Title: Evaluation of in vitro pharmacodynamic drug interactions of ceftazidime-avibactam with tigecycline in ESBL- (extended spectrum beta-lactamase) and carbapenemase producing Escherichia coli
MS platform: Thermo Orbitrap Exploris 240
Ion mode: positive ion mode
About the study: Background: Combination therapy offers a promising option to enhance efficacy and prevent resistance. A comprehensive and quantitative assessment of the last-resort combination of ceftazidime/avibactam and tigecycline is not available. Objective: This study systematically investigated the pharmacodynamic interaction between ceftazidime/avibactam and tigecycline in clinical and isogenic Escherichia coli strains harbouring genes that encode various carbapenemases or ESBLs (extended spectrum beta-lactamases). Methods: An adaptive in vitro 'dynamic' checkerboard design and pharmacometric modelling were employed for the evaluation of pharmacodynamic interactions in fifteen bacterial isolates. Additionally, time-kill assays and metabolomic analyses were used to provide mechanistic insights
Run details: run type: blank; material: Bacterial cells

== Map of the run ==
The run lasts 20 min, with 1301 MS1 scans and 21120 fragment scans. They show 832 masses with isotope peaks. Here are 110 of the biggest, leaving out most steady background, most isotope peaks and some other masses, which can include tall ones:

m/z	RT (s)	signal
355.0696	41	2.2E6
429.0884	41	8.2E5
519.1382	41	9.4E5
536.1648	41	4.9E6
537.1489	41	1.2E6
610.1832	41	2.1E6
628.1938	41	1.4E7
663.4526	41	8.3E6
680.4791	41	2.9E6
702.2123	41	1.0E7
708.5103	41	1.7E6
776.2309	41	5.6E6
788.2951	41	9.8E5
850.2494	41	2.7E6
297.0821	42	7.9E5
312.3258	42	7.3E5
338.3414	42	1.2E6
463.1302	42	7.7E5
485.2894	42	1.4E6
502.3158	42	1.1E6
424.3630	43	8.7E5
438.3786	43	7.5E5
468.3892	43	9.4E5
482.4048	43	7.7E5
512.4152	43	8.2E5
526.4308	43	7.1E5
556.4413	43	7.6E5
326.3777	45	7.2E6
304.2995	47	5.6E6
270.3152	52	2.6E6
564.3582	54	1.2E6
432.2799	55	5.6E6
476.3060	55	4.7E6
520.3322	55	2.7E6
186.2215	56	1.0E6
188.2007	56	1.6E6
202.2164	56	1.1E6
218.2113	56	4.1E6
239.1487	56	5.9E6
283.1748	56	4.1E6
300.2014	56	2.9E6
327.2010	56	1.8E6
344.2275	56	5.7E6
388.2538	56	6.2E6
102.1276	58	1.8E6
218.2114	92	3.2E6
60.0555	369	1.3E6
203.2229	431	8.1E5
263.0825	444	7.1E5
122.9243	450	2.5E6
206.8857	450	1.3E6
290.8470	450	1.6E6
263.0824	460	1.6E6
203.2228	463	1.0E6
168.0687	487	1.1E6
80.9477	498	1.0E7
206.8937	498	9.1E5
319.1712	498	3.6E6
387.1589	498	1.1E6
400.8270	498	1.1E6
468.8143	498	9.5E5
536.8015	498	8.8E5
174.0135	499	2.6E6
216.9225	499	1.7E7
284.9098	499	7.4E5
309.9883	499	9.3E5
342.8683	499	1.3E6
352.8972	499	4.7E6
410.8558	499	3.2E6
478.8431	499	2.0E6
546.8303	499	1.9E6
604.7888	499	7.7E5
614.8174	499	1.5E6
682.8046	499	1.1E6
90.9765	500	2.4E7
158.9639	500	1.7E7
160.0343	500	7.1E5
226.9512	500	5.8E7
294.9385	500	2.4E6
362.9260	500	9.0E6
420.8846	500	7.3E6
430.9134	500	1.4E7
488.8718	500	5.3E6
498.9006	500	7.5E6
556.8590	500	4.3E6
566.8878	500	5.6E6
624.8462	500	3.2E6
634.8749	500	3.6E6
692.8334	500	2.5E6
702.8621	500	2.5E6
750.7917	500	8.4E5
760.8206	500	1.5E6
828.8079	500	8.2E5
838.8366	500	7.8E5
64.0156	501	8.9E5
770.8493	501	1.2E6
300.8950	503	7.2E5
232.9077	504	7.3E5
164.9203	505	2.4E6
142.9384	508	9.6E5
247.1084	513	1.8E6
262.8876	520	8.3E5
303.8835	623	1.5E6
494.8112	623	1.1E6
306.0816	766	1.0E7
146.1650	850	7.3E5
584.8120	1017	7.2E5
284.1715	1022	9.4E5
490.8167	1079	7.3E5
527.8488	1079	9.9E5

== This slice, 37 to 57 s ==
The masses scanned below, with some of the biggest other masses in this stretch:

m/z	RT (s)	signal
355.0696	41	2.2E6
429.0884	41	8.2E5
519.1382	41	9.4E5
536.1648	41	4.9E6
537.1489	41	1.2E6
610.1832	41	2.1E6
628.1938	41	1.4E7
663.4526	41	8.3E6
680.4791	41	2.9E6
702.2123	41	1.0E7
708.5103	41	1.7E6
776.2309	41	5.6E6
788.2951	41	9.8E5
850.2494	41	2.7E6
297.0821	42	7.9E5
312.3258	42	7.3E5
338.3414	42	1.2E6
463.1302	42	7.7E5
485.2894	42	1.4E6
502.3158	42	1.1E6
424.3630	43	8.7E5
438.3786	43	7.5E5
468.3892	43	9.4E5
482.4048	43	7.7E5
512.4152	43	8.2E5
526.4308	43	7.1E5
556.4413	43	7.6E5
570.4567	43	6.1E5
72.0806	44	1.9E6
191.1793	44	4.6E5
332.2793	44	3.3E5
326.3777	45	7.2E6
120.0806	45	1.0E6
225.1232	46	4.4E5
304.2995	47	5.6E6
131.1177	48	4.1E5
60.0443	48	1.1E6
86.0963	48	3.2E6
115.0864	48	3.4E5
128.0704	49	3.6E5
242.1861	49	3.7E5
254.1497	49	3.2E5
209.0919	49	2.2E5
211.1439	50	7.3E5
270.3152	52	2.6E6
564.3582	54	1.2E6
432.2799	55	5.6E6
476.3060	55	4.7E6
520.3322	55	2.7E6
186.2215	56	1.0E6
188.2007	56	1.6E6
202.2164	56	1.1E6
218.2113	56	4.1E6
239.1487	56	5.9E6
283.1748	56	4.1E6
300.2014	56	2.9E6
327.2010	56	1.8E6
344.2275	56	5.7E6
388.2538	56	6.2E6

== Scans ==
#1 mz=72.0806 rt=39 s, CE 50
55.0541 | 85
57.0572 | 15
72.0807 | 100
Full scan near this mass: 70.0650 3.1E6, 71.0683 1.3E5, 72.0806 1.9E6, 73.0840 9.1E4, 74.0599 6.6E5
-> Ion formula C4H10N+; adduct and structure open. May be an in-source fragment. Estimated probability 1.00.
Assigned peaks: 72.0807 C4H10N+ (precursor); 55.0541 C4H7+ (loss of NH3)

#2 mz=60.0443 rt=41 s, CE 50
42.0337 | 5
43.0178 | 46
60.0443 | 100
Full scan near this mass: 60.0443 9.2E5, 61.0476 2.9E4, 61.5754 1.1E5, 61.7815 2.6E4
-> Ion formula C2H6NO+; adduct and structure open. Estimated probability 1.00. Class: Carboximidic acids and derivatives. May be an in-source fragment.
Assigned peaks: 60.0443 C2H6NO+ (precursor); 43.0178 C2H3O+ (loss of NH3); 42.0337 C2H4N+ (loss of H2O)

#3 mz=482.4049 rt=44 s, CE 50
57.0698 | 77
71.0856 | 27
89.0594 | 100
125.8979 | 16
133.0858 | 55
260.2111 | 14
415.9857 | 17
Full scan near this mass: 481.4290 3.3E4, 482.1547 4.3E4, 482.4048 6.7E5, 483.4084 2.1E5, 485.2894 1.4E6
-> Likely formula C25H52O7 ([M+NH4]+, ion C25H56NO7+). Estimated probability 0.92. Class: Organooxygen compounds.
Candidates for C25H52O7 [M+NH4]+, with the chance of each: CCCCCCCCCCCCCOCCOCCOCCOCCOCCOCCO, p=51%; CC(C)CCCCCCCCCCOCCOCCOCCOCCOCCOCCO, p=4%; none of these, p=45%
Assigned peaks: 71.0856 C5H11+; 57.0698 C4H9+

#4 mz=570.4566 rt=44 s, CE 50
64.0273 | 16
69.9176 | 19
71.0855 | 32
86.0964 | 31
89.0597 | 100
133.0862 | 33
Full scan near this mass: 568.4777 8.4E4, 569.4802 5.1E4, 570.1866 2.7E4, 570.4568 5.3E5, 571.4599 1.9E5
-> Ion formula C29H64NO9+; adduct and structure open. Estimated probability 1.00.
Assigned peaks: 133.0862 C6H13O3+; 89.0597 C4H9O2+; 71.0855 C5H11+

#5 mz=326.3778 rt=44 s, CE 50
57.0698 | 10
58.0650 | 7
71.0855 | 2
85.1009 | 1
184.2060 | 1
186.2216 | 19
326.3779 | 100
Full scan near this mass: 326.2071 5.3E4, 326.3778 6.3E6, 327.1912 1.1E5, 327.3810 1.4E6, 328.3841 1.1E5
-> Ion formula C22H48N+; adduct and structure open. Estimated probability 1.00.
Assigned peaks: 326.3779 C22H48N+ (precursor); 186.2216 C12H28N+; 184.2060 C12H26N+; 85.1009 C6H13+; 71.0855 C5H11+; 58.0650 C3H8N+; 57.0698 C4H9+

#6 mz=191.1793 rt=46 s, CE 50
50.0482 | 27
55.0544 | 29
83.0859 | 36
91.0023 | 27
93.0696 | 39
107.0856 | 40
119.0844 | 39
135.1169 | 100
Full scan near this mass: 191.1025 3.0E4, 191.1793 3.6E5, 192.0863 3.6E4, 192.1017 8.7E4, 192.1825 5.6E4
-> Ion formula C14H23+; adduct and structure open. Estimated probability 0.95.
Assigned peaks: 135.1169 C10H15+ (loss of C4H8); 107.0856 C8H11+ (loss of C6H12); 93.0696 C7H9+ (loss of C7H14); 83.0859 C6H11+; 55.0544 C4H7+

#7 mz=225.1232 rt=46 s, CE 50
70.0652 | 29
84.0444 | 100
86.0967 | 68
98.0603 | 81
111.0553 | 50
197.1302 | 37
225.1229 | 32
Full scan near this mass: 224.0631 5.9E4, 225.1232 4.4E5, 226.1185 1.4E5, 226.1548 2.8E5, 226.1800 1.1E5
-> Ion formula C11H17N2O3+; adduct and structure open. Estimated probability 1.00.
Assigned peaks: 225.1229 C11H17N2O3+ (precursor); 111.0553 C5H7N2O+; 98.0603 C5H8NO+; 86.0967 C5H12N+; 84.0444 C4H6NO+; 70.0652 C4H8N+

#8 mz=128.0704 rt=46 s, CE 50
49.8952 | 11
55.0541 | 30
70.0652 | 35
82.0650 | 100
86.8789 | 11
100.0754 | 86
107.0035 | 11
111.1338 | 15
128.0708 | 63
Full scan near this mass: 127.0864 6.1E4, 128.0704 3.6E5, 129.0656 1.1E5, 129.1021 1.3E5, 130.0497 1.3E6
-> Ion formula C6H10NO2+; adduct and structure open. Estimated probability 0.99.
Candidates for C6H9NO2 [M+H]+, with the chance of each: 5,6,7,7a-tetrahydro-3H-pyrrolo[1,2-c][1,3]oxazol-1-one, O=C1OCN2CCCC12, p=21%; none of these, p=79%
Assigned peaks: 128.0708 C6H10NO2+ (precursor); 100.0754 C5H10NO+ (loss of CO); 82.0650 C5H8N+ (loss of CH2O2); 70.0652 C4H8N+ (loss of C2H2O2); 55.0541 C4H7+ (loss of C2H3NO2)

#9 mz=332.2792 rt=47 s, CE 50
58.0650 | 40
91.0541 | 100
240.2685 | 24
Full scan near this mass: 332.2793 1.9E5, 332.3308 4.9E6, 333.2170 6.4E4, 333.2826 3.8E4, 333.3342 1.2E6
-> Ion formula C18H38NO4+; adduct and structure open. Estimated probability 0.99. Class: Fatty Acyls.
Assigned peaks: 240.2685 C16H34N+ (loss of C2H4O4); 91.0541 C7H7+

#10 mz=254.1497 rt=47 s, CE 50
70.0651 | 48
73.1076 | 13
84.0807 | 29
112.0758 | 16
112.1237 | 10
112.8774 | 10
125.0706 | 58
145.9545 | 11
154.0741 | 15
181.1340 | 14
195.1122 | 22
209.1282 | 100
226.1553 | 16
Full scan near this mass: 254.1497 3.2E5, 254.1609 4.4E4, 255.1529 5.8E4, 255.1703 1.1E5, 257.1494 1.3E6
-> Ion formula C12H20N3O3+; adduct and structure open. Estimated probability 0.92. Class: Carboxylic acids and derivatives.
Assigned peaks: 226.1553 C11H20N3O2+ (loss of CO); 209.1282 C11H17N2O2+ (loss of CH3NO); 195.1122 C10H15N2O2+ (loss of C2H5NO); 181.1340 C10H17N2O+ (loss of C2H3NO2); 154.0741 C7H10N2O2+•; 125.0706 C6H9N2O+; 112.0758 C6H10NO+; 84.0807 C5H10N+; 70.0651 C4H8N+

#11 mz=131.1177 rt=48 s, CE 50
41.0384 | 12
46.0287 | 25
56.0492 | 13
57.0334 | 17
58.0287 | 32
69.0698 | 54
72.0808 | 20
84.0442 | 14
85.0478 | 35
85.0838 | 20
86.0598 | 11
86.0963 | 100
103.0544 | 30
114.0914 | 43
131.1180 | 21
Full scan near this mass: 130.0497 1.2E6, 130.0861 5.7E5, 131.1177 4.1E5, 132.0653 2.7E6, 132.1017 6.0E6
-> Likely formula C6H14N2O ([M+H]+, ion C6H15N2O+). Estimated probability 0.97.
Candidates for C6H14N2O [M+H]+, with the chance of each: N-(5-aminopentyl)formamide, NCCCCCNC=O, p=45%; none of these, p=55%
Assigned peaks: 131.1180 C6H15N2O+ (precursor); 114.0914 C6H12NO+ (loss of NH3); 86.0963 C5H12N+ (loss of CH3NO); 86.0598 C4H8NO+ (loss of C2H7N); 72.0808 C4H10N+ (loss of C2H5NO); 69.0698 C5H9+ (loss of CH6N2O); 58.0287 C2H4NO+ (loss of C4H11N); 57.0334 C3H5O+ (loss of C3H10N2); 56.0492 C3H6N+ (loss of C3H9NO); 46.0287 CH4NO+ (loss of C5H11N); 41.0384 C3H5+ (loss of C3H10N2O)

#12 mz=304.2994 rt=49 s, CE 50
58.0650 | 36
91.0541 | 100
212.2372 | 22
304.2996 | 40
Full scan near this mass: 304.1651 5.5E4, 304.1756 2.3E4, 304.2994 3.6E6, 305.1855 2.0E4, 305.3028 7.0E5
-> Benzododecinium, CCCCCCCCCCCC[N+](C)(C)Cc1ccccc1 or a close isomer (C21H38N, [M]+). Estimated probability 0.97. Class: Benzene and substituted derivatives.
Assigned peaks: 304.2996 C21H38N+ (precursor); 212.2372 C14H30N+ (loss of C7H8); 91.0541 C7H7+; 58.0650 C3H8N+

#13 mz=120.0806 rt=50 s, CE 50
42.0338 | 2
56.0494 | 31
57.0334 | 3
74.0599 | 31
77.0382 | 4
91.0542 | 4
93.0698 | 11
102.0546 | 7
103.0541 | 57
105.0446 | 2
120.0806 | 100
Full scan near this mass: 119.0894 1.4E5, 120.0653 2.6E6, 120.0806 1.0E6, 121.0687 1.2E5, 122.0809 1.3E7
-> Ion formula C8H10N+; adduct and structure open. May be an in-source fragment. Estimated probability 1.00.
Assigned peaks: 120.0806 C8H10N+ (precursor); 103.0541 C8H7+ (loss of NH3); 93.0698 C7H9+ (loss of HCN); 91.0542 C7H7+ (loss of CH3N); 77.0382 C6H5+ (loss of C2H5N); 56.0494 C3H6N+ (loss of C5H4)

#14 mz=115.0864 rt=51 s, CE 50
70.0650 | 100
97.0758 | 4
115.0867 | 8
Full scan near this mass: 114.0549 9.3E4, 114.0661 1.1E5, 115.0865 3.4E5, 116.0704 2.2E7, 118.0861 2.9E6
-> Ion formula C5H11N2O+; adduct and structure open. Estimated probability 1.00.
Candidates, with the chance of each: Ornithine, NCCCC(N)C(=O)O as [M+H-H2O]+, p=27%; prolinamide, NC(=O)C1CCCN1 as [M+H]+, p=5%; 3-aminopiperidin-2-one, NC1CCCNC1=O as [M+H]+, p=3%; none of these, p=65%
Assigned peaks: 115.0867 C5H11N2O+ (precursor); 97.0758 C5H9N2+ (loss of H2O); 70.0650 C4H8N+ (loss of CH3NO)

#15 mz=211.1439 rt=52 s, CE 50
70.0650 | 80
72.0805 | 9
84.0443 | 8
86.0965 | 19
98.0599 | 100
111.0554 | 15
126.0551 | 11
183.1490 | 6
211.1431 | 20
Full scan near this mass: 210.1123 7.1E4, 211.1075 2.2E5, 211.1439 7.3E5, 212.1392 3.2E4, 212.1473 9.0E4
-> Ion formula C11H19N2O2+; adduct and structure open. Estimated probability 1.00. Class: Carboxylic acids and derivatives.
Assigned peaks: 211.1431 C11H19N2O2+ (precursor); 183.1490 C10H19N2O+ (loss of CO); 126.0551 C6H8NO2+ (loss of C5H11N); 111.0554 C5H7N2O+; 98.0599 C5H8NO+; 86.0965 C5H12N+; 84.0443 C4H6NO+; 72.0805 C4H10N+; 70.0650 C4H8N+

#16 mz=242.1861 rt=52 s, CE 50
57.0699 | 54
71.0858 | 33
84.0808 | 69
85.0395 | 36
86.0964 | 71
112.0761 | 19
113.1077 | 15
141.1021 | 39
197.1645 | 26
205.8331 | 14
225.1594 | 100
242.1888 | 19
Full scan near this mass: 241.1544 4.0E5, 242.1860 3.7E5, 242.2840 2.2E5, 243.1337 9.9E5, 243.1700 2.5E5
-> Likely formula C12H23N3O2 ([M+H]+, ion C12H24N3O2+). Estimated probability 0.72.
Candidates for C12H23N3O2 [M+H]+, with the chance of each: 3-(4-aminobutyl)-6-(2-methylpropyl)piperazine-2,5-dione, CC(C)CC1NC(=O)C(CCCCN)NC1=O, p=34%; 3-(4-aminobutyl)-6-[(2S)-butan-2-yl]piperazine-2,5-dione, CCC(C)C1NC(=O)C(CCCCN)NC1=O (in silico), p=12%; none of these, p=54%
Assigned peaks: 242.1888 C12H24N3O2+ (precursor); 225.1594 C12H21N2O2+ (loss of NH3); 197.1645 C11H21N2O+ (loss of CH3NO); 141.1021 C7H13N2O+; 113.1077 C6H13N2+; 112.0761 C6H10NO+; 86.0964 C5H12N+; 85.0395 C3H5N2O+; 84.0808 C5H10N+; 71.0858 C5H11+; 57.0699 C4H9+

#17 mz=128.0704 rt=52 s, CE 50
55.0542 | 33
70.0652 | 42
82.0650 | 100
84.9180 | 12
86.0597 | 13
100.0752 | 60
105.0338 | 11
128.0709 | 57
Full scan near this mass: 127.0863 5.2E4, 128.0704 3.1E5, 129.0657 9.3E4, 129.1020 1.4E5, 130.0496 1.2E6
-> Ion formula C6H10NO2+; adduct and structure open. Estimated probability 0.99.
Candidates for C6H9NO2 [M+H]+, with the chance of each: 5,6,7,7a-tetrahydro-3H-pyrrolo[1,2-c][1,3]oxazol-1-one, O=C1OCN2CCCC12, p=21%; none of these, p=79%
Assigned peaks: 128.0709 C6H10NO2+ (precursor); 100.0752 C5H10NO+ (loss of CO); 86.0597 C4H8NO+ (loss of C2H2O); 82.0650 C5H8N+ (loss of CH2O2); 70.0652 C4H8N+ (loss of C2H2O2); 55.0542 C4H7+ (loss of C2H3NO2)

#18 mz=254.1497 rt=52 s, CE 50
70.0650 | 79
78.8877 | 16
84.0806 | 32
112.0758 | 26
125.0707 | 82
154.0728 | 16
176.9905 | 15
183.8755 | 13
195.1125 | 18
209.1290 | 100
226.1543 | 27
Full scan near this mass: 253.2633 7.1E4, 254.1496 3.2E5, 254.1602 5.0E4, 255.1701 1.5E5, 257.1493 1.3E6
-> Ion formula C12H20N3O3+; adduct and structure open. Estimated probability 0.92. Class: Carboxylic acids and derivatives.
Assigned peaks: 226.1543 C11H20N3O2+ (loss of CO); 209.1290 C11H17N2O2+ (loss of CH3NO); 195.1125 C10H15N2O2+ (loss of C2H5NO); 154.0728 C7H10N2O2+•; 125.0707 C6H9N2O+; 112.0758 C6H10NO+; 84.0806 C5H10N+; 70.0650 C4H8N+

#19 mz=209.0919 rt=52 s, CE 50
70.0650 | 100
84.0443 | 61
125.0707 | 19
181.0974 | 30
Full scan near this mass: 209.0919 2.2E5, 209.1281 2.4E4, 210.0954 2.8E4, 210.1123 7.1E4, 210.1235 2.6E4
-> Ion formula C10H13N2O3+; adduct and structure open. Estimated probability 1.00.
Candidates, with the chance of each: 1,7-diazatricyclo[7.3.0.03,7]dodecane-2,6,8-trione, O=C1C2CCC(=O)N2C(=O)C2CCCN12 as [M+H]+, p=21%; Cyclo(Pro-Glu), O=C(O)CCC1NC(=O)C2CCCN2C1=O as [M+H-H2O]+, p=10%; PyroGlu-Pro, O=C1CCC(C(=O)N2CCCC2C(=O)O)N1 as [M+H-H2O]+, p=6%; none of these, p=63%
Assigned peaks: 181.0974 C9H13N2O2+ (loss of CO); 125.0707 C6H9N2O+ (loss of C4H4O2); 84.0443 C4H6NO+; 70.0650 C4H8N+

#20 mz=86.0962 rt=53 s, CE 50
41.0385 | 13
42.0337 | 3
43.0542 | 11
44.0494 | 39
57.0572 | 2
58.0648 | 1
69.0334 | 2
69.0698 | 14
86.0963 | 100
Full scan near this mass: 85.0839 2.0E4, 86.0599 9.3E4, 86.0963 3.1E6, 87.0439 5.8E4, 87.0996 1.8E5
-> Ion formula C5H12N+; adduct and structure open. Estimated probability 1.00.
Assigned peaks: 86.0963 C5H12N+ (precursor); 69.0698 C5H9+ (loss of NH3); 44.0494 C2H6N+ (loss of C3H6); 43.0542 C3H7+ (loss of C2H5N); 42.0337 C2H4N+ (loss of C3H8); 41.0385 C3H5+ (loss of C2H7N)

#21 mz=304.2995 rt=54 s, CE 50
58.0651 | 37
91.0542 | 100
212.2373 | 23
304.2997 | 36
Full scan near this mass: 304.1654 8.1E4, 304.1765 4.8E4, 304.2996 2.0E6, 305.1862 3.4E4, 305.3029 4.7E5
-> Level 2: Benzododecinium | C21H38N | [M]+ | CCCCCCCCCCCC[N+](C)(C)Cc1ccccc1 Chain, branch and double-bond positions are not determined.
Assigned peaks: 304.2997 C21H38N+ (precursor); 212.2373 C14H30N+ (loss of C7H8); 91.0542 C7H7+; 58.0651 C3H8N+

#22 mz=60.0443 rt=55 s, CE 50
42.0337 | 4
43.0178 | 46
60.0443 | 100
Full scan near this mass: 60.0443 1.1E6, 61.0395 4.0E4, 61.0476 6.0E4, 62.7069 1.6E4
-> Ion formula C2H6NO+; adduct and structure open. Estimated probability 1.00. Class: Carboximidic acids and derivatives.
Assigned peaks: 60.0443 C2H6NO+ (precursor); 43.0178 C2H3O+ (loss of NH3); 42.0337 C2H4N+ (loss of H2O)

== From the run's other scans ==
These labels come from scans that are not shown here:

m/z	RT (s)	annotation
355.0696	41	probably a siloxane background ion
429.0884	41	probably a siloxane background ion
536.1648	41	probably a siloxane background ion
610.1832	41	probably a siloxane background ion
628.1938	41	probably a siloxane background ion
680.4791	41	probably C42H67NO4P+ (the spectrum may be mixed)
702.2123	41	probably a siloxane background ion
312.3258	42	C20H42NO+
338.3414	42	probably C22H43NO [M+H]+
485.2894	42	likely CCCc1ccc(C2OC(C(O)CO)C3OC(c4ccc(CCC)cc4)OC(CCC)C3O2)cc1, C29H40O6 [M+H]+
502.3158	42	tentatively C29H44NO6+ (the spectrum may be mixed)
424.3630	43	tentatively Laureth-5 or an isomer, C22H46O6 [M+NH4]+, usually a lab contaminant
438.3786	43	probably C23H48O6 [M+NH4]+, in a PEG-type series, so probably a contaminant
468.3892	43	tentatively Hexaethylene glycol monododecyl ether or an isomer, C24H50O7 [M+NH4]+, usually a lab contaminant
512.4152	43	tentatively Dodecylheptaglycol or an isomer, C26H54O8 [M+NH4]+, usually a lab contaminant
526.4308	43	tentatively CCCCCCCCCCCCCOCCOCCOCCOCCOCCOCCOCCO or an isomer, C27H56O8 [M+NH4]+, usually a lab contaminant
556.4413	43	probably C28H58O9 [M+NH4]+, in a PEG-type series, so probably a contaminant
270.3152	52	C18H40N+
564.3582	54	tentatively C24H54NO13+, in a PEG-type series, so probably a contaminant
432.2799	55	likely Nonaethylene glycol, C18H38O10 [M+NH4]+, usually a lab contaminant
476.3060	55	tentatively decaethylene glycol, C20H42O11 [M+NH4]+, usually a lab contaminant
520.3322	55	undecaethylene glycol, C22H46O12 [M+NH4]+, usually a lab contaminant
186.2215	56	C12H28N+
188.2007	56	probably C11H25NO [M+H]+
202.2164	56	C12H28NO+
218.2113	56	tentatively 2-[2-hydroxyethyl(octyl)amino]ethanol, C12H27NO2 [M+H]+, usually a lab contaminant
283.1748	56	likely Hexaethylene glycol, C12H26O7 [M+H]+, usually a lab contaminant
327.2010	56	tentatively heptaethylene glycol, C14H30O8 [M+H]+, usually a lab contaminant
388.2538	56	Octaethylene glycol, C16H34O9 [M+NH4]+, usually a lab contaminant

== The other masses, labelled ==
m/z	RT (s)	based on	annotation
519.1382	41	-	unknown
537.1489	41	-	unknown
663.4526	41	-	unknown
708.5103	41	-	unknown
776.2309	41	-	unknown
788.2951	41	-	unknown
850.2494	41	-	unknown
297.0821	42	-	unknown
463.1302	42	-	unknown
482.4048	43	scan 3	probably C25H52O7 [M+NH4]+, in a PEG-type series, so probably a contaminant
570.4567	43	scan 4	C29H64NO9+, in a PEG-type series, so probably a contaminant
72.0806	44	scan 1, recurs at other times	C4H10N+ (perhaps background, or a peak's tail)
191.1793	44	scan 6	C14H23+
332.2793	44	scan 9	C18H38NO4+, in a PEG-type series, so probably a contaminant
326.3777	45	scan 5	C22H48N+
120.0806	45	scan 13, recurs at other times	C8H10N+ (perhaps background, or a peak's tail)
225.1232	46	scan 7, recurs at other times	C11H17N2O3+ (perhaps background, or a peak's tail)
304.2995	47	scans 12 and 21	Benzododecinium or an isomer, C21H38N [M]+, usually a lab contaminant
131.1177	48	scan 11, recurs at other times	probably C6H14N2O [M+H]+ (perhaps background, or a peak's tail)
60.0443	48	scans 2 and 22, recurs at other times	C2H6NO+ (perhaps background, or a peak's tail)
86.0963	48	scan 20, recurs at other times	C5H12N+ (perhaps background, or a peak's tail)
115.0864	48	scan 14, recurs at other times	C5H11N2O+ (perhaps background, or a peak's tail)
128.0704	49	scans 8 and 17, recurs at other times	C6H10NO2+ (perhaps background, or a peak's tail)
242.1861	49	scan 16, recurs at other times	probably C12H23N3O2 [M+H]+ (perhaps background, or a peak's tail)
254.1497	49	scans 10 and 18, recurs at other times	C12H20N3O3+ (perhaps background, or a peak's tail)
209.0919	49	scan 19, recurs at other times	C10H13N2O3+ (perhaps background, or a peak's tail)
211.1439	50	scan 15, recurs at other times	C11H19N2O2+ (perhaps background, or a peak's tail)
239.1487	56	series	likely a PEG-type polymer or detergent, one of a series with steps of C2H4O
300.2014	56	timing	probably [M+NH4]+ of the molecule that gives 283.1748 (likely Hexaethylene glycol), usually a lab contaminant
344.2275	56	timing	probably [M+NH4]+ of the molecule that gives 327.2010 (tentatively heptaethylene glycol), usually a lab contaminant

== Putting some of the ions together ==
- At 56 s, 2 masses probably come from one molecule, likely Hexaethylene glycol (C12H26O7), usually a lab contaminant: 283.1748 [M+H]+ and 300.2014 [M+NH4]+.
- At 56 s, 2 masses probably come from one molecule, tentatively heptaethylene glycol (C14H30O8), usually a lab contaminant: 327.2010 [M+H]+ and 344.2275 [M+NH4]+.